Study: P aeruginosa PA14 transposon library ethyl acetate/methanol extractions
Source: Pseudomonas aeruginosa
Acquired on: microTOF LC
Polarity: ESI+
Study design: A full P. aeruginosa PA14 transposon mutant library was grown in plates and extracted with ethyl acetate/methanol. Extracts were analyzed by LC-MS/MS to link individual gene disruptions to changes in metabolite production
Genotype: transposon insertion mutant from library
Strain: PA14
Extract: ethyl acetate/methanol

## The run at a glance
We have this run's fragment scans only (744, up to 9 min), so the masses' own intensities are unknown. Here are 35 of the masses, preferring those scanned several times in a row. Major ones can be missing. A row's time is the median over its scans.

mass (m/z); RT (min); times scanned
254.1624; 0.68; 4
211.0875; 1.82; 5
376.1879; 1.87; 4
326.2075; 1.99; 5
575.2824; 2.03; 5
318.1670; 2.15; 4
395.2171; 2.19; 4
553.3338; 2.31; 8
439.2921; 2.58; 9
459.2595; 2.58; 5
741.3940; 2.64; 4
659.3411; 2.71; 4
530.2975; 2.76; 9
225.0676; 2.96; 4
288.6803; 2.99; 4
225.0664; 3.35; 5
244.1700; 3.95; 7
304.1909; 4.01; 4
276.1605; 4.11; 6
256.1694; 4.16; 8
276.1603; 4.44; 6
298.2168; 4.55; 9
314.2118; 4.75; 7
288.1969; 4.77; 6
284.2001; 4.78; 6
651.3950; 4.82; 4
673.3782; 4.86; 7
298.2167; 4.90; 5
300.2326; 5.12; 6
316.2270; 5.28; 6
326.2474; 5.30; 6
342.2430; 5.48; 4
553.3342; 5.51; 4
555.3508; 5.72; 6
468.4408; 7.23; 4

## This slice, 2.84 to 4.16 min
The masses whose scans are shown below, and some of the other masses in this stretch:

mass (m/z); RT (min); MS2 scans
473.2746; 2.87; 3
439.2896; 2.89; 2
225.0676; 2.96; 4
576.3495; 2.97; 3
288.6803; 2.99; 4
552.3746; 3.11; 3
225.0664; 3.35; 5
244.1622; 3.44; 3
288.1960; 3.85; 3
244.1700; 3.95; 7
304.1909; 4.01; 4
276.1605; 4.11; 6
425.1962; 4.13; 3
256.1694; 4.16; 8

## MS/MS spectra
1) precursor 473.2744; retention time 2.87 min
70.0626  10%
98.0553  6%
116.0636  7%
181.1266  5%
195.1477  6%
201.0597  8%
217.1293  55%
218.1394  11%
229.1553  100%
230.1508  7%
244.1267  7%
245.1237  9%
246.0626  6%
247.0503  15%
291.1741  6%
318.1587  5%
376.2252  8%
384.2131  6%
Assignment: C25H37N4O5+; most likely C25H36N4O5 as [M+H]+. No structure assigned. This scan alone may not settle the call.
Chance of each structure for C25H36N4O5 [M+H]+:
CCC(C)C(NC(=O)C1CCCN1C(=O)C(Cc1ccccc1)NC(=O)C1CCCN1)C(=O)O (in silico), p=15%
CC(C)CC(NC(=O)C1CCCN1C(=O)C(Cc1ccccc1)NC(=O)C1CCCN1)C(=O)O (in silico), p=3%
not listed, p=82%
Annotated peaks:
m/z 384.2131 C23H30NO4+
m/z 376.2252 C20H30N3O4+
m/z 291.1741 C21H23O+
m/z 245.1237 C9H17N4O4+
m/z 244.1267 C10H18N3O4+
m/z 230.1508 C10H20N3O3+
m/z 229.1553 C11H21N2O3+
m/z 218.1394 C10H20NO4+
m/z 217.1293 C8H17N4O3+
m/z 201.0597 C6H9N4O4+
m/z 195.1477 C11H19N2O+

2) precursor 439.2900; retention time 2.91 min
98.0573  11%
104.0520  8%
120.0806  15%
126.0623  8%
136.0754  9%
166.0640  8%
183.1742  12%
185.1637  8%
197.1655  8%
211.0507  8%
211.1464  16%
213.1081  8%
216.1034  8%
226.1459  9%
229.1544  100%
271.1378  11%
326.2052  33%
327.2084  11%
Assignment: Best ion formula, uncertain: C22H39N4O5+. This scan alone may not settle the call.
Annotated peaks:
m/z 326.2052 C16H28N3O4+
m/z 271.1378 C11H19N4O4+
m/z 229.1544 C11H21N2O3+
m/z 216.1034 C13H14NO2+
m/z 211.0507 C12H7N2O2+
m/z 197.1655 C11H21N2O+
m/z 185.1637 C10H21N2O+
m/z 183.1742 C12H23O+
m/z 166.0640 C12H8N+
m/z 136.0754 C8H10NO+
m/z 120.0806 C8H10N+

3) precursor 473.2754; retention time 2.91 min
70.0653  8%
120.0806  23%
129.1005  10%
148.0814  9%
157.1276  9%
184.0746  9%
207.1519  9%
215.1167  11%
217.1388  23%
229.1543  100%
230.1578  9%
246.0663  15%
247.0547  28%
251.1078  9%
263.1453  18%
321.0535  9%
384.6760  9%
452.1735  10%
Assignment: C25H37N4O5+; most likely C25H36N4O5 as [M+H]+. No structure assigned. Likely class: Polypeptides. This scan alone may not settle the call.
Chance of each structure for C25H36N4O5 [M+H]+:
CCC(C)C(NC(=O)C1CCCN1C(=O)C(Cc1ccccc1)NC(=O)C1CCCN1)C(=O)O (in silico), p=15%
CC(C)CC(NC(=O)C1CCCN1C(=O)C(Cc1ccccc1)NC(=O)C1CCCN1)C(=O)O (in silico), p=3%
not listed, p=82%
Annotated peaks:
m/z 263.1453 C19H19O+
m/z 251.1078 C17H15O2+
m/z 246.0663 C15H8N3O+
m/z 229.1543 C11H21N2O3+
m/z 215.1167 C13H15N2O+
m/z 184.0746 C12H10NO+
m/z 129.1005 C6H13N2O+
m/z 120.0806 C8H10N+
m/z 70.0653 C4H8N+

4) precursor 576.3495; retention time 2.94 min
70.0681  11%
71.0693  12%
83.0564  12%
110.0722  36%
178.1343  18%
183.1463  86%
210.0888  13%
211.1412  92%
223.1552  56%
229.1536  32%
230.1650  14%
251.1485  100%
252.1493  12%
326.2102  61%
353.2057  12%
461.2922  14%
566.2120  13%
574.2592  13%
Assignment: Best ion formula, uncertain: C28H46N7O6+.
Chance of each structure for C28H45N7O6 [M+H]+:
CC(C)CC(NC(=O)C1CCCN1C(=O)C(CC(C)C)NC(=O)C(N)Cc1cnc[nH]1)C(=O)N1CCCC1C(=O)O, p=11%
CC(C)CC(N)C(=O)NC(Cc1cnc[nH]1)C(=O)N1CCCC1C(=O)NC(CC(C)C)C(=O)N1CCCC1C(=O)O (in silico), p=9%
not listed, p=80%
Annotated peaks:
m/z 230.1650 C14H20N3+
m/z 229.1536 C11H21N2O3+
m/z 211.1412 C6H19N4O4+
m/z 178.1343 C10H16N3+
m/z 110.0722 C5H8N3+

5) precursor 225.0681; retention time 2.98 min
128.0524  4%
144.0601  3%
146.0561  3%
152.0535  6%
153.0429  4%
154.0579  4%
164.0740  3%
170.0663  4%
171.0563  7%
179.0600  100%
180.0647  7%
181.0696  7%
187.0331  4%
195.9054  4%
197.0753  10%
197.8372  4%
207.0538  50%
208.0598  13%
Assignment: [M+H]+ of C13H8N2O2; best candidate, uncertain: phenazine-1-carboxylic acid, O=C(O)c1cccc2nc3ccccc3nc12. This scan alone may not settle the call.
Chance of each structure for C13H8N2O2 [M+H]+:
phenazine-1-carboxylic acid, O=C(O)c1cccc2nc3ccccc3nc12, p=54%
not listed, p=46%
Annotated peaks:
m/z 207.0538 C13H7N2O+
m/z 179.0600 C12H7N2+
m/z 171.0563 C10H7N2O+

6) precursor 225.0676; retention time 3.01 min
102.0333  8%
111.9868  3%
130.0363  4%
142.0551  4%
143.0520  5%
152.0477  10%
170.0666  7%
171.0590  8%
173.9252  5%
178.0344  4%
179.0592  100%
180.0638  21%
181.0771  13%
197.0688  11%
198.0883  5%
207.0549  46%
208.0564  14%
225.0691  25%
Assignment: [M+H]+ of C13H8N2O2, probably phenazine-1-carboxylic acid, O=C(O)c1cccc2nc3ccccc3nc12. This scan alone may not settle the call.
Chance of each structure for C13H8N2O2 [M+H]+:
phenazine-1-carboxylic acid, O=C(O)c1cccc2nc3ccccc3nc12, p=80%
not listed, p=20%
Annotated peaks:
m/z 207.0549 C13H7N2O+
m/z 197.0688 C12H9N2O+
m/z 181.0771 C12H9N2+
m/z 179.0592 C12H7N2+
m/z 152.0477 C11H6N+
m/z 102.0333 C7H4N+

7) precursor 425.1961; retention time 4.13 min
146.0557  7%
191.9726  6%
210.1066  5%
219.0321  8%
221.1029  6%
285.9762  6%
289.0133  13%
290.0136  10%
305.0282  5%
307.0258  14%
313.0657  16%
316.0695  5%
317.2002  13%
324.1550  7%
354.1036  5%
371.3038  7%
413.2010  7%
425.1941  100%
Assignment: C20H34NaO6S+; most likely C20H34O6S as [M+Na]+. No structure assigned.

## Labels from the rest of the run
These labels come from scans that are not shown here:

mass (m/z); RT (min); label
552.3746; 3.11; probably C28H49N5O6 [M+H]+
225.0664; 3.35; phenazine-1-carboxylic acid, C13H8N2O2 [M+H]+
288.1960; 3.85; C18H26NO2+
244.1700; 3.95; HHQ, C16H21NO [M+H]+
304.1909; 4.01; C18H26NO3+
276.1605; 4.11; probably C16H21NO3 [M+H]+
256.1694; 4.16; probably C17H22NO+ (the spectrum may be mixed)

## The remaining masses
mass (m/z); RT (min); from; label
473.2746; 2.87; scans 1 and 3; probably C25H36N4O5 [M+H]+
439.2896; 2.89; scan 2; tentatively C22H39N4O5+
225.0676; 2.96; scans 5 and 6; likely phenazine-1-carboxylic acid, C13H8N2O2 [M+H]+
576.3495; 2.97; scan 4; tentatively C28H46N7O6+
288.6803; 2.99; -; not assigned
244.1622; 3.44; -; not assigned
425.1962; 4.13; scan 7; probably C20H34O6S [M+Na]+